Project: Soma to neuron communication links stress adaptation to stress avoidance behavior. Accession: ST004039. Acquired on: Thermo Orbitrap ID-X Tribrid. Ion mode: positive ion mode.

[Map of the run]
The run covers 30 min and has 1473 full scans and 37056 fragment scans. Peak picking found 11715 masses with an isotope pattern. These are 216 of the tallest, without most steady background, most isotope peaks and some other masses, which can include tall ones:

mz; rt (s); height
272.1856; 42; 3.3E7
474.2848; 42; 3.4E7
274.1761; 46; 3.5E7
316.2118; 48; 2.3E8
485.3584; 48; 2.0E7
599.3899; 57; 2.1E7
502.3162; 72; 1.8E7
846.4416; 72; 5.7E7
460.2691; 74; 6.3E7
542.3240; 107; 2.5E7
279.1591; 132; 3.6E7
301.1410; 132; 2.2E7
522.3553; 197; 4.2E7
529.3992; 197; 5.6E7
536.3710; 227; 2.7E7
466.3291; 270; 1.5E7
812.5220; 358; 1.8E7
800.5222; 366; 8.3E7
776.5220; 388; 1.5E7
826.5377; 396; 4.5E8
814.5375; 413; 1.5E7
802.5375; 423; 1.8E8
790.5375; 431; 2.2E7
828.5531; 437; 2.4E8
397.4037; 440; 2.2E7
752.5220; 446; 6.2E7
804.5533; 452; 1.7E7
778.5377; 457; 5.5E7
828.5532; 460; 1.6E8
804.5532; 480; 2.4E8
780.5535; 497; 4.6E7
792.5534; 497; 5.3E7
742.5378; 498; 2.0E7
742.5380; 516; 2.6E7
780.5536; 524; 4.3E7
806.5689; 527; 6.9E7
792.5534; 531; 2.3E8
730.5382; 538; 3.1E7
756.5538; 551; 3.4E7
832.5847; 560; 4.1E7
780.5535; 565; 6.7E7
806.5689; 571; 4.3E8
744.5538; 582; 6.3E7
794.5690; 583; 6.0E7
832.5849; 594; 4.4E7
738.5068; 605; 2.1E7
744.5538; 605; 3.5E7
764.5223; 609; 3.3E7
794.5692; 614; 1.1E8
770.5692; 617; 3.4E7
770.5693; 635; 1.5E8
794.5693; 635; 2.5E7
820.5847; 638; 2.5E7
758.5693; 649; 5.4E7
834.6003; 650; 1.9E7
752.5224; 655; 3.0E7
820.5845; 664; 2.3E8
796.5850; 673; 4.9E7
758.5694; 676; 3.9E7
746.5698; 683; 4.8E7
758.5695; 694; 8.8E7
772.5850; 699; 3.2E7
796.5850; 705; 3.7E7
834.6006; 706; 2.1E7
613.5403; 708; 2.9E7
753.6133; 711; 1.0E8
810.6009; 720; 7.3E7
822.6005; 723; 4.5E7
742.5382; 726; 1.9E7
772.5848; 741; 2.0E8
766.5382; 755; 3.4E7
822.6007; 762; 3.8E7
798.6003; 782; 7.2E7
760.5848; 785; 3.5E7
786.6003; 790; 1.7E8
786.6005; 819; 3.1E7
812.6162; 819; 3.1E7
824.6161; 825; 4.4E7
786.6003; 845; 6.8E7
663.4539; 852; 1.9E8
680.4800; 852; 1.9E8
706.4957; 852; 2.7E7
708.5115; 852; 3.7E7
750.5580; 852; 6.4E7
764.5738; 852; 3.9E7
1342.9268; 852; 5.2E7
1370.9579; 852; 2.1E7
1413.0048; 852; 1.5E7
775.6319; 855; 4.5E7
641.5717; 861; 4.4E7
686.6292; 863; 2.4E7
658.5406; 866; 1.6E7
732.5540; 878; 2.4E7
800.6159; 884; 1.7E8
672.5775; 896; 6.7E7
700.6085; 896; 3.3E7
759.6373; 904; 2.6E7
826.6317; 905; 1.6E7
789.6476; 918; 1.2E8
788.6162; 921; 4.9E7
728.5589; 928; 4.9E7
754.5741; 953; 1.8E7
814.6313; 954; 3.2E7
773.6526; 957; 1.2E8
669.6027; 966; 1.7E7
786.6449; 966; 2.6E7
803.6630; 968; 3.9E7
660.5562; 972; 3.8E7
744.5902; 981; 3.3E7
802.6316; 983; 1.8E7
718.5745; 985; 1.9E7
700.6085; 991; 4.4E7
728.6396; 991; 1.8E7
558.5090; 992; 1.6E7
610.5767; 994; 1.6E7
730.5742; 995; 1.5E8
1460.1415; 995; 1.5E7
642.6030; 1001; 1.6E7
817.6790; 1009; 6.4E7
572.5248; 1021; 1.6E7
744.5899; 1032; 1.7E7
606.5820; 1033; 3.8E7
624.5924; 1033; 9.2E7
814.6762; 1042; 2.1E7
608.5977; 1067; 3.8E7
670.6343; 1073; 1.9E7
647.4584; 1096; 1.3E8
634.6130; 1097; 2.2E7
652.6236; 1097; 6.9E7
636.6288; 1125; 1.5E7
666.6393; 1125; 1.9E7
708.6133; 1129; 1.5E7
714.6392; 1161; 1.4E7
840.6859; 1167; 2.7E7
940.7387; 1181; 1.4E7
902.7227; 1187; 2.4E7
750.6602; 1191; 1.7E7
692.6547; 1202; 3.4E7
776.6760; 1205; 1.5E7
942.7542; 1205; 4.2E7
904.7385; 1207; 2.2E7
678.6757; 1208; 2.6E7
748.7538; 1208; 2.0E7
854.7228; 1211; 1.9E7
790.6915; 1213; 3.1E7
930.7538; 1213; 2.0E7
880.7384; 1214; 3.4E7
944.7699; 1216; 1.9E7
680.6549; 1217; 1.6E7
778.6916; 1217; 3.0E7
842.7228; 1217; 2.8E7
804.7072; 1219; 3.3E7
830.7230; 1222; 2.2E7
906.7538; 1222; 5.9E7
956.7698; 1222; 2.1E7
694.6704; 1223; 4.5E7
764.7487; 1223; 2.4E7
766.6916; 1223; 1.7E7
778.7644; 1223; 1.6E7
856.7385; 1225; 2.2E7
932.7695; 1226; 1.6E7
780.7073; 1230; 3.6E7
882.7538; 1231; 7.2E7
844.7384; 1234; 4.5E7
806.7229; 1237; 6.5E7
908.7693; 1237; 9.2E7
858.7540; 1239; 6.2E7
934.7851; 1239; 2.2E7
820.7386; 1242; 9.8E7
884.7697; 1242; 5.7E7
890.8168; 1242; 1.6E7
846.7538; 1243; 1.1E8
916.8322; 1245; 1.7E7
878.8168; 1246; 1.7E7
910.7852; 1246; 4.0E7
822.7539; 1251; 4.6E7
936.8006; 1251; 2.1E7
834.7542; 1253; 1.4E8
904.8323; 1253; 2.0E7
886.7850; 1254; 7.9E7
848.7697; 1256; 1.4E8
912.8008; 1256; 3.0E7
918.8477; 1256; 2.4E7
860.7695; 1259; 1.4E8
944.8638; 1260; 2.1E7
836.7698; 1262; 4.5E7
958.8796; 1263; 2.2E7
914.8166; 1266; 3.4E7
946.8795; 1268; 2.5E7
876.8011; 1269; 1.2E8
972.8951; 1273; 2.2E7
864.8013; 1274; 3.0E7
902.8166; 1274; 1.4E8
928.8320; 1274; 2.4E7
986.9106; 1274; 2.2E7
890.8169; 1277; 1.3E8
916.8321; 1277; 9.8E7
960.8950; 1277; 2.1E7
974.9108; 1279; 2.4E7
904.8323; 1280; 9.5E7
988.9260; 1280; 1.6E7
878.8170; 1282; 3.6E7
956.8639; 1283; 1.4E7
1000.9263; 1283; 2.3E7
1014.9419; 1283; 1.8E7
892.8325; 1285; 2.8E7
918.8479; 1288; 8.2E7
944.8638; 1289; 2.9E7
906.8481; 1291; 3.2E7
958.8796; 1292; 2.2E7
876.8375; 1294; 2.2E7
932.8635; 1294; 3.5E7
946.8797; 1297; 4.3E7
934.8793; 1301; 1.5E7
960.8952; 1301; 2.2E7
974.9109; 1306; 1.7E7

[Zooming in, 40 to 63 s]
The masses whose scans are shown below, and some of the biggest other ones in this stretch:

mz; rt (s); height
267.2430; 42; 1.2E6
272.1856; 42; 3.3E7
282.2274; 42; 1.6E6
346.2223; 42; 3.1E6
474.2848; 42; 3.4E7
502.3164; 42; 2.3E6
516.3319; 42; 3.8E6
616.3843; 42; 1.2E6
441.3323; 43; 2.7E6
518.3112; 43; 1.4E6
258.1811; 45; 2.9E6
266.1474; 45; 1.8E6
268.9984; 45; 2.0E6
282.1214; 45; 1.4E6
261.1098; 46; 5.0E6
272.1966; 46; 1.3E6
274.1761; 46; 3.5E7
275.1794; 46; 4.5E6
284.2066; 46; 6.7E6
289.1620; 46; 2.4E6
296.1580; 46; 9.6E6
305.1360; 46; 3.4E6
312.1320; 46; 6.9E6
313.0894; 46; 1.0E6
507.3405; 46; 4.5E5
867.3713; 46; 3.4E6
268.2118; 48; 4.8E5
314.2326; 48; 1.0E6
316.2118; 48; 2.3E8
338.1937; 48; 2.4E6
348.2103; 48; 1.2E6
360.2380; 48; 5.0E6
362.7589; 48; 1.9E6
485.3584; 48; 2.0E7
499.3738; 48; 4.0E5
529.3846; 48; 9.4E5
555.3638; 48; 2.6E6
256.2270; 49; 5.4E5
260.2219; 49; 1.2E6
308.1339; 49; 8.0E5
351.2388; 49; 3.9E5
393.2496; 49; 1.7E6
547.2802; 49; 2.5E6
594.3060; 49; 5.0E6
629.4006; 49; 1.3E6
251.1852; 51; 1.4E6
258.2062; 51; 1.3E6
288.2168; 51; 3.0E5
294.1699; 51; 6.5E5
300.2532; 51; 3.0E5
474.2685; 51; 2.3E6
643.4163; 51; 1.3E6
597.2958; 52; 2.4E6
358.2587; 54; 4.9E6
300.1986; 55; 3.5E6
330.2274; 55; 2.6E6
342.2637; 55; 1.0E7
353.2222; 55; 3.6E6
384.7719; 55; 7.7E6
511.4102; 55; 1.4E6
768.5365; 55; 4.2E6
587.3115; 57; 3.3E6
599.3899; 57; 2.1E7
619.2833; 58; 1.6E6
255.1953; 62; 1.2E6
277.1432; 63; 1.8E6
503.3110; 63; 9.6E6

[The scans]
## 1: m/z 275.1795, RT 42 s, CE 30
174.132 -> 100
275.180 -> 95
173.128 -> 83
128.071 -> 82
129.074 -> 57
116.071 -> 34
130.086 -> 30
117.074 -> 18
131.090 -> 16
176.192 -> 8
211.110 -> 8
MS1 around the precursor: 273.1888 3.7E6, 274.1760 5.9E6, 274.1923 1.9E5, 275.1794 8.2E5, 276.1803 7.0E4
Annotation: Best ion formula, uncertain: C12H24N3O4+. What was isolated is the M+1 isotope of that ion.

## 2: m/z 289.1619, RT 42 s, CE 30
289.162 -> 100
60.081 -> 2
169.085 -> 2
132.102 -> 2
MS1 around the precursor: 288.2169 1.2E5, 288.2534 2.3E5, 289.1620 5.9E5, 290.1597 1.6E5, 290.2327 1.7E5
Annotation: Composition C12H26NaO6+; not identified further. Another ion of the same compound would help confirm this.

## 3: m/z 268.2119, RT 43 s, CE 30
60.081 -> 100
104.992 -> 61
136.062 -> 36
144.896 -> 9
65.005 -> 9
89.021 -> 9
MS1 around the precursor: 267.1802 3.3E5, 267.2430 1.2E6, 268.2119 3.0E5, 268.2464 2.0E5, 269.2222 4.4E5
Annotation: Composition C12H30NO5+; not identified further. This scan alone may not settle the call. The spectrum may be mixed.

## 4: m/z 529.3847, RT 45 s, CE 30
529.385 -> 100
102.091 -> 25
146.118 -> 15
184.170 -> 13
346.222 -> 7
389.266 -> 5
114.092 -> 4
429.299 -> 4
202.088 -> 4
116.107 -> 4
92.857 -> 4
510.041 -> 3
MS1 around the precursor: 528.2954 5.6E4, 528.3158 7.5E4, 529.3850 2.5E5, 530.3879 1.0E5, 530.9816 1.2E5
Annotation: Assigned ions: 346.222 C17H32NO6+, 146.118 C7H16NO2+, 114.092 C6H12NO+, 102.091 C5H12NO+. Composition C28H53N2O7+; not identified further.

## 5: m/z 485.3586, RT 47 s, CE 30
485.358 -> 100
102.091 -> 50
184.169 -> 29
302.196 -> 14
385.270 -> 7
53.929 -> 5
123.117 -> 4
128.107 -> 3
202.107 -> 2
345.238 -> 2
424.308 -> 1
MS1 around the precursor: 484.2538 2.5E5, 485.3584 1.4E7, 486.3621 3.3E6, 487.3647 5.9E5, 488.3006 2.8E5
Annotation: Peaks explained: 385.270 C20H37N2O5+, 302.196 C15H28NO5+, 184.169 C11H22NO+, 128.107 C7H14NO+, 123.117 C9H15+, 102.091 C5H12NO+. Composition C26H49N2O6+; not identified further. Likely class: Piperidines.

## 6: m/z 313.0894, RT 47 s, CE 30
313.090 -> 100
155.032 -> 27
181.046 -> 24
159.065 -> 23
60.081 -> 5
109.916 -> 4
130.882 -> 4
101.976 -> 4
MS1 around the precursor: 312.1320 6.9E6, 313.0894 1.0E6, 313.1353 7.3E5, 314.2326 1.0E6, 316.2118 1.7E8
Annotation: Fragments: 181.046 C7H10NaO4+, 159.065 C7H11O4+, 155.032 C5H8NaO4+. C12H18NaO8+; most likely C12H18O8 as [M+Na]+. No structure assigned.
Ranked candidates for C12H18O8 [M+Na]+:
- 17% COC(=O)CCC(=O)OCCOC(=O)CCC(=O)OC
- 11% 2-(2-acetyloxypropanoyloxy)ethyl 2-acetyloxypropanoate, CC(=O)OC(C)C(=O)OCCOC(=O)C(C)OC(C)=O
- 10% 2,3-diacetyloxypropyl 2-acetyloxypropanoate, CC(=O)OCC(COC(=O)C(C)OC(C)=O)OC(C)=O
- 9% 2-(3-acetyloxypropanoyloxy)ethyl 3-acetyloxypropanoate, CC(=O)OCCC(=O)OCCOC(=O)CCOC(C)=O
- 53% something else

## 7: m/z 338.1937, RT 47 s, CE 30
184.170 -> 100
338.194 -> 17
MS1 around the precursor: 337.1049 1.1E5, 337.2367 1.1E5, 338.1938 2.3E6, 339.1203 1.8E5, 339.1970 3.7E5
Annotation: Tentatively COC(=O)CCC(=O)OCCN1C(C)(C)CC(O)CC1(C)C or a related isomer (C16H29NO5, [M+Na]+). Another ion of the same compound would help confirm this.

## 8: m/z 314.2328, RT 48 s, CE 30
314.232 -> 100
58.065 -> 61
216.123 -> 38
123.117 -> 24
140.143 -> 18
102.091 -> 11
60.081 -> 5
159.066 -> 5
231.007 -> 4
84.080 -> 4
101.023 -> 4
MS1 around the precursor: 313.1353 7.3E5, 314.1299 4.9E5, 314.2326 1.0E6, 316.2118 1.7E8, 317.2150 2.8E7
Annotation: Assigned ions: 216.123 C10H18NO4+, 140.143 C9H18N+, 123.117 C9H15+, 102.091 C5H12NO+, 60.081 C3H10N+, 58.065 C3H8N+. Composition C17H32NO4+; not identified further.

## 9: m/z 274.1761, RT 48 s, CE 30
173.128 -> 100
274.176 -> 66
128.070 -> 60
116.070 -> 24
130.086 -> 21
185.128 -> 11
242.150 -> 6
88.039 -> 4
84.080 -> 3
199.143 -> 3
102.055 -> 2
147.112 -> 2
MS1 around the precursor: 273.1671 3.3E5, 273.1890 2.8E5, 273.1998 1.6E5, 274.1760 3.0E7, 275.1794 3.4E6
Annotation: Peaks explained: 173.128 C8H17N2O2+, 128.070 C6H10NO2+, 116.070 C5H10NO2+. Best ion formula, uncertain: C12H24N3O4+.

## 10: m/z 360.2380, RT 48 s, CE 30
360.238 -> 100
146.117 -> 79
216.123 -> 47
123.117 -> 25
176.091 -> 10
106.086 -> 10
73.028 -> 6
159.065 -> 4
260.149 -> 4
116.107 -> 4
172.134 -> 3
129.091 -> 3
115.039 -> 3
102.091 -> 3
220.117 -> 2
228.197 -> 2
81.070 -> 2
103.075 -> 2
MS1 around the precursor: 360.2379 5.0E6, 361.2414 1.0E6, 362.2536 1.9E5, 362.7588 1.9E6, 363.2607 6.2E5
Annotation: Fragments: 216.123 C10H18NO4+, 176.091 C7H14NO4+, 146.117 C7H16NO2+, 123.117 C9H15+. C18H34NO6+; most likely C18H33NO6 as [M+H]+. No structure assigned.
Ranked candidates for C18H33NO6 [M+H]+:
- 34% COC(=O)CCC(=O)OC1CC(C)(C)N(OCC(C)(C)O)C(C)(C)C1
- 11% CC(C)(O)CON1C(C)(C)CC(OC(=O)CCCC(=O)O)CC1(C)C
- 55% something else

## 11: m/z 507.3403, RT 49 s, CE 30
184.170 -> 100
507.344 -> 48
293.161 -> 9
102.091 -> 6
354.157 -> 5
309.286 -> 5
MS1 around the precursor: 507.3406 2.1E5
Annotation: C26H48N2NaO6+; most likely C26H48N2O6 as [M+Na]+. No structure assigned. Another ion of the same compound would help confirm this.

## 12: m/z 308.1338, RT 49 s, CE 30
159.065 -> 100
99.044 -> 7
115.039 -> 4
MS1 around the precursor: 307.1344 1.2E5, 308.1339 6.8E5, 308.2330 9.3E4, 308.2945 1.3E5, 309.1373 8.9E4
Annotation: Assigned ions: 159.065 C7H11O4+, 115.039 C5H7O3+, 99.044 C5H7O2+. C12H22NO8+; most likely C12H18O8 as [M+NH4]+. No structure assigned.
Ranked candidates for C12H18O8 [M+NH4]+:
- 11% 2,3-diacetyloxypropyl 2-acetyloxypropanoate, CC(=O)OCC(COC(=O)C(C)OC(C)=O)OC(C)=O
- 8% 2-(3-acetyloxypropanoyloxy)ethyl 3-acetyloxypropanoate, CC(=O)OCCC(=O)OCCOC(=O)CCOC(C)=O
- 3% CC(=O)OCC(COC(C)=O)OC(=O)C(C)OC(C)=O (in silico)
- 3% 5-(1,3-diacetyloxypropan-2-yloxy)-5-oxopentanoic acid, CC(=O)OCC(COC(C)=O)OC(=O)CCCC(=O)O
- 75% something else

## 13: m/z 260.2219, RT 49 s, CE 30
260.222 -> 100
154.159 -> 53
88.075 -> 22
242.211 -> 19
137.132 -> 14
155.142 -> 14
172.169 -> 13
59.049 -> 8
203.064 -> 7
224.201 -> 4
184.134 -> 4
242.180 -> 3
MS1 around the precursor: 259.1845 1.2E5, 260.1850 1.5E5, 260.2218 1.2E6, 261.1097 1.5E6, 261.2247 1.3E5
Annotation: C14H30NO3+; most likely C14H29NO3 as [M+H]+. No structure assigned.

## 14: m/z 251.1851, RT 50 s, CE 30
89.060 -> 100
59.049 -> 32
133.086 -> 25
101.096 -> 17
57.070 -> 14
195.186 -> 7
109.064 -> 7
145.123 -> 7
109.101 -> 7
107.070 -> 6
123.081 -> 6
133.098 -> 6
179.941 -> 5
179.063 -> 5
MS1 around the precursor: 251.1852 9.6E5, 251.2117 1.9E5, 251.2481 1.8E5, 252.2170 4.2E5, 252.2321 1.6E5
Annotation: Fragments: 133.086 C6H13O3+, 101.096 C6H13O+, 89.060 C4H9O2+, 59.049 C3H7O+. C12H26O5, [M+H]+: Tetraethyleneglycol monobutyl ether or an isomer (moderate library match). O(CCO)CCOCCOCCOCCCC

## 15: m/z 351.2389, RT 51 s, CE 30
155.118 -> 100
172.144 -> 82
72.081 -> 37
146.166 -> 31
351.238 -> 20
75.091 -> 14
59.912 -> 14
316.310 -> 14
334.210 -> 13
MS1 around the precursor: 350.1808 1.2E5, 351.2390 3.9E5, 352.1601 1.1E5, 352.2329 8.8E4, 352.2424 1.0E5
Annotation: Assigned ions: 172.144 C8H18N3O+, 155.118 C8H15N2O+, 146.166 C7H20N3+, 75.091 C3H11N2+, 72.081 C4H10N+. Best ion formula, uncertain: C18H31N4O3+.

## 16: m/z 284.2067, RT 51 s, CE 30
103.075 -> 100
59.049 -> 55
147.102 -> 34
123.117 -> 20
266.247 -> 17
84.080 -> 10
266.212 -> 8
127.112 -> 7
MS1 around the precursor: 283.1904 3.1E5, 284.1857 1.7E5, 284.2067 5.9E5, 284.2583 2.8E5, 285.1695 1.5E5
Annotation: Comes out with scan 2, and the two masses fit one molecule, C12H26O6, as [M+Na]+ there and [M+NH4]+ here. Likely 2,5,8,11,14,17-Hexaoxaoctadecane, COCCOCCOCCOCCOCCOC (C12H26O6, [M+NH4]+). The spectrum may be mixed.
Ranked candidates for C12H26O6 [M+NH4]+:
- 83% 2,5,8,11,14,17-Hexaoxaoctadecane, COCCOCCOCCOCCOCCOC
- 17% something else

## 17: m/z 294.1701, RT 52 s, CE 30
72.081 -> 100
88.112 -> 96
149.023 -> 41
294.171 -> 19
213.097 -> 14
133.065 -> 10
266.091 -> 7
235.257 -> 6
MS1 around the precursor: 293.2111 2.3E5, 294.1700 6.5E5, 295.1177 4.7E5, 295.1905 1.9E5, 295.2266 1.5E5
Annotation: Composition C16H24NO4+; not identified further. Another ion of the same compound would help confirm this.

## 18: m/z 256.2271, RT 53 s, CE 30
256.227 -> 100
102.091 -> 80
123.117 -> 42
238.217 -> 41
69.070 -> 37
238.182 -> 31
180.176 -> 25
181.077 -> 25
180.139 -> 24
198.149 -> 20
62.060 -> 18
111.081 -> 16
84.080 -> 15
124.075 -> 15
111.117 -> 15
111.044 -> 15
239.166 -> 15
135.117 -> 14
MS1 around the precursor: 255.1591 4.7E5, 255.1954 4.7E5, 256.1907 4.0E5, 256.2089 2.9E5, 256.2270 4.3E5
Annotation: Assigned ions: 238.217 C15H28NO+, 123.117 C9H15+, 102.091 C5H12NO+, 69.070 C5H9+. Composition C15H30NO2+; not identified further.

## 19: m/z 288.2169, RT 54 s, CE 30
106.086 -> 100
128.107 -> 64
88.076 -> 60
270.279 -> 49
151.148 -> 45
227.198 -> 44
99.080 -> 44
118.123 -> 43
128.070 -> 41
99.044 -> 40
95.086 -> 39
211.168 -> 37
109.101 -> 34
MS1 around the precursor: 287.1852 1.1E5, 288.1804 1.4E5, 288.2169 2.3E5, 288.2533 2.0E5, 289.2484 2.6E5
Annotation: Assigned ions: 211.168 C13H23O2+, 151.148 C11H19+, 109.101 C8H13+, 99.080 C6H11O+, 99.044 C5H7O2+, 95.086 C7H11+. Composition C15H30NO4+; not identified further.

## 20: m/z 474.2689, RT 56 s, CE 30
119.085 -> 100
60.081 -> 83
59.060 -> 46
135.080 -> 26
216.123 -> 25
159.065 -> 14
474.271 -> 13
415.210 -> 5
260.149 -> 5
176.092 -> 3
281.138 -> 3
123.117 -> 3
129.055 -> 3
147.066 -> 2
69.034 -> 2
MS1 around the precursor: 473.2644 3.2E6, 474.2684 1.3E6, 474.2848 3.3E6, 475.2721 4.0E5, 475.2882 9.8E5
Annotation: Candidate ion formulas, none certain: C22H37N5NaO5+, score 0.12. By mass alone: 159.065 C7H11O4+, 135.080 C9H11O+, 119.085 C9H11+, 60.081 C3H10N+, 59.060 C2H7N2+. The spectrum may be mixed.

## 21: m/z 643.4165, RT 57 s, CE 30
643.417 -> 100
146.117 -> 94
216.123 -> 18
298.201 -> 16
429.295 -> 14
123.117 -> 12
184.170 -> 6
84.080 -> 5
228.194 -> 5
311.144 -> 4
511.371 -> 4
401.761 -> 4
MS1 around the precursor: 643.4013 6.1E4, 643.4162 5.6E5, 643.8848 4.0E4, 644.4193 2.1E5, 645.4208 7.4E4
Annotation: Fragment formulas: 298.201 C16H28NO4+, 216.123 C10H18NO4+, 146.117 C7H16NO2+. Best ion formula, uncertain: C33H59N2O10+.

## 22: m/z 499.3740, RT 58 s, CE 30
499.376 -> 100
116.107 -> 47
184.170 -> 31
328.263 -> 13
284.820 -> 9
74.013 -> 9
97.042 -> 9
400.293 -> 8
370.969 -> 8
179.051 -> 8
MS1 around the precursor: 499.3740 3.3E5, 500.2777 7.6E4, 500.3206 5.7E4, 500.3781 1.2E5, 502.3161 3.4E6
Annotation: C27H51N2O6+; most likely C27H50N2O6 as [M+H]+. No structure assigned. This scan alone may not settle the call.

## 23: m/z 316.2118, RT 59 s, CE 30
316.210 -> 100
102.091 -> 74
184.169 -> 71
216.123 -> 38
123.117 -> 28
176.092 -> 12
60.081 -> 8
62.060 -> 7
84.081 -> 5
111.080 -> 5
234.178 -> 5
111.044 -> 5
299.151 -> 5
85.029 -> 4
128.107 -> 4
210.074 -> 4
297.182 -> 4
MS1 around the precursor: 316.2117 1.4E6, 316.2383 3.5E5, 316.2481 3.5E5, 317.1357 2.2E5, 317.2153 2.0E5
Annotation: Appears at about the same time as scan 7, and the two masses fit one molecule, C16H29NO5, as [M+Na]+ there and [M+H]+ here. Peaks explained: 216.123 C10H18NO4+, 184.169 C11H22NO+, 176.092 C7H14NO4+, 123.117 C9H15+, 102.091 C5H12NO+, 60.081 C3H10N+. Tentatively COC(=O)CCC(=O)OCCN1C(C)(C)CC(O)CC1(C)C or a related isomer (C16H29NO5, [M+H]+).
Ranked candidates for C16H29NO5 [M+H]+:
- 33% COC(=O)CCC(=O)OCCN1C(C)(C)CC(O)CC1(C)C
- 13% C=C(CC(=O)OC)OOCCN1C(C)(C)CC(O)CC1(C)C
- 4% CC1(C)CC(O)CC(C)(C)N1CCOC(=O)CCCC(=O)O (in silico)
- 50% something else

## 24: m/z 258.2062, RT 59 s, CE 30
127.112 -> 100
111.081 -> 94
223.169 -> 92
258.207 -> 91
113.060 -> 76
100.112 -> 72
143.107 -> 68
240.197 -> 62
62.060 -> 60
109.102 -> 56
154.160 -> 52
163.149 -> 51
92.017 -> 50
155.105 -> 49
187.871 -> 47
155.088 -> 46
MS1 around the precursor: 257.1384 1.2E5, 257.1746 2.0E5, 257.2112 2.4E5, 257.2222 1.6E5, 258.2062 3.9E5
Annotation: Assigned product ions: 223.169 C14H23O2+, 127.112 C8H15O+, 113.060 C6H9O2+, 111.081 C7H11O+. Best ion formula, uncertain: C14H28NO3+.

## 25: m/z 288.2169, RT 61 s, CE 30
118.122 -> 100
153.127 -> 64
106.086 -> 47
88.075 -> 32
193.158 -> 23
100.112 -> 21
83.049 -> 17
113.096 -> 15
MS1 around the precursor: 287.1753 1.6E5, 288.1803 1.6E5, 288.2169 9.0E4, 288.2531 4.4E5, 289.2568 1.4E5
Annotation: Fragments: 193.158 C13H21O+, 153.127 C10H17O+, 83.049 C5H7O+. Composition C15H30NO4+; not identified further.

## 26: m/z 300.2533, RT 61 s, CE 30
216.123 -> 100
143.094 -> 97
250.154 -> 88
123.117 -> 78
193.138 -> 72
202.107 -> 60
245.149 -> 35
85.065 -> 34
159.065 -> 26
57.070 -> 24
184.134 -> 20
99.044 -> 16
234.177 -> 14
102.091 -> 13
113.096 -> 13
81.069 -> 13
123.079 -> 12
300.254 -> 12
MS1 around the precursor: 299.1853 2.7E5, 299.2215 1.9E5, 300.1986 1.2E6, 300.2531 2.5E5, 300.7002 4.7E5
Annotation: Best ion formula, uncertain: C17H34NO3+. This scan alone may not settle the call. Some main peaks are unassigned, so the spectrum may be mixed. The spectrum may be mixed.

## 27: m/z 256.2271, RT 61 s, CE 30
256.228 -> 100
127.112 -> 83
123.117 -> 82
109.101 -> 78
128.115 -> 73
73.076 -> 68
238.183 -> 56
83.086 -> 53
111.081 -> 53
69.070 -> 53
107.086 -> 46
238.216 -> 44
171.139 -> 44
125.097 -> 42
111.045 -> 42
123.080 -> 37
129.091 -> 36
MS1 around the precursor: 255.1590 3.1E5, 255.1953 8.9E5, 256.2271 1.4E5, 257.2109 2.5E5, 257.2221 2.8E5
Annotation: Assigned ions: 127.112 C8H15O+, 123.117 C9H15+. Best ion formula, uncertain: C15H30NO2+. The spectrum may be mixed.

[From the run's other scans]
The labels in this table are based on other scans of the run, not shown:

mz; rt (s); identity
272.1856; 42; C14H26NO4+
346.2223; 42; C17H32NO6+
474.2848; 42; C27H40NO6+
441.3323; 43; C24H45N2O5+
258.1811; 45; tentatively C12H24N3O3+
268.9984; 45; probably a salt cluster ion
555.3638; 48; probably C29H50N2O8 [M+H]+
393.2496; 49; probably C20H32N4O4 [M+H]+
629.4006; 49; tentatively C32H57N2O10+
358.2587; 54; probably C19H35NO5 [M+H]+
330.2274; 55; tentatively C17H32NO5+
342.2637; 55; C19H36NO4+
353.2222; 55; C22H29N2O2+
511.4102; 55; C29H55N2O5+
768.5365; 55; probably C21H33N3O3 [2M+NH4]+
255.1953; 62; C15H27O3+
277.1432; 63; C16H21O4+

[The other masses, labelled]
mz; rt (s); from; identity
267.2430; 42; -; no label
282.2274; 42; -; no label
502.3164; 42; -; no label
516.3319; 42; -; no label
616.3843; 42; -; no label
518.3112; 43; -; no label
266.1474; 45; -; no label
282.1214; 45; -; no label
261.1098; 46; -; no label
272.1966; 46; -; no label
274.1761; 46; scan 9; tentatively C12H24N3O4+, which with 296.1580 and 312.1320 fits [M+H]+ of C12H23N3O4
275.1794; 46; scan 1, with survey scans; probably an isotope peak of 274.1761
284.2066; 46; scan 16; likely 2,5,8,11,14,17-Hexaoxaoctadecane, C12H26O6 [M+NH4]+ (the spectrum may be mixed), usually a lab contaminant
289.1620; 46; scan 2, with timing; probably [M+Na]+ of the molecule that gives 284.2066 (likely 2,5,8,11,14,17-Hexaoxaoctadecane), usually a lab contaminant
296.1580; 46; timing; probably [M+Na]+ of the molecule that gives 274.1761 (tentatively C12H23N3O4)
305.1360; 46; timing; probably [M+K]+ of the molecule that gives 284.2066 (likely 2,5,8,11,14,17-Hexaoxaoctadecane), usually a lab contaminant
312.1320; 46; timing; probably [M+K]+ of the molecule that gives 274.1761 (tentatively C12H23N3O4)
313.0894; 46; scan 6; probably C12H18O8 [M+Na]+
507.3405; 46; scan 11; probably C26H48N2O6 [M+Na]+
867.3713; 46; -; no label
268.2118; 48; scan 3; probably C12H30NO5+ (the spectrum may be mixed)
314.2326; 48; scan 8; C17H32NO4+
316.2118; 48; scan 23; tentatively COC(=O)CCC(=O)OCCN1C(C)(C)CC(O)CC1(C)C or an isomer, C16H29NO5 [M+H]+, usually a lab contaminant
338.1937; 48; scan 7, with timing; probably [M+Na]+ of the molecule that gives 316.2118 (tentatively COC(=O)CCC(=O)OCCN1C(C)(C)CC(O)CC1(C)C or an isomer), usually a lab contaminant
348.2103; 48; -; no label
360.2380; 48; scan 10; probably C18H33NO6 [M+H]+
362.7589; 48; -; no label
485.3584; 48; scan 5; C26H49N2O6+
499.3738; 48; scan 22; probably C27H50N2O6 [M+H]+
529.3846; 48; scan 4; C28H53N2O7+
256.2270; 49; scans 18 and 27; C15H30NO2+
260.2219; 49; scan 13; probably C14H29NO3 [M+H]+
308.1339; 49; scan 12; probably C12H18O8 [M+NH4]+
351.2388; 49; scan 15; tentatively C18H31N4O3+
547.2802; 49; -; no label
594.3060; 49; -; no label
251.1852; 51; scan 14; tentatively Tetraethyleneglycol monobutyl ether or an isomer, C12H26O5 [M+H]+, usually a lab contaminant
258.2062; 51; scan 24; tentatively C14H28NO3+
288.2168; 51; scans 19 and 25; C15H30NO4+
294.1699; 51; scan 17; probably C16H24NO4+
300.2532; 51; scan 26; tentatively C17H34NO3+ (the spectrum may be mixed)
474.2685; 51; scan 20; no label
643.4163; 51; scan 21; tentatively C33H59N2O10+
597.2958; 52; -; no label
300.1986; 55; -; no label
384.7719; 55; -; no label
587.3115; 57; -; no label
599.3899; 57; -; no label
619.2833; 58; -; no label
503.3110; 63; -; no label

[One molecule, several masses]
- At 46 s, 3 masses probably come from one molecule, likely 2,5,8,11,14,17-Hexaoxaoctadecane (C12H26O6), usually a lab contaminant: 284.2066 [M+NH4]+, 289.1620 [M+Na]+ and 305.1360 [M+K]+.
- At 46 s, 3 masses probably come from one molecule, C12H23N3O4: 274.1761 [M+H]+, 296.1580 [M+Na]+ and 312.1320 [M+K]+.
- At 48 s, 2 masses probably come from one molecule, tentatively COC(=O)CCC(=O)OCCN1C(C)(C)CC(O)CC1(C)C or an isomer (C16H29NO5), usually a lab contaminant: 316.2118 [M+H]+ and 338.1937 [M+Na]+.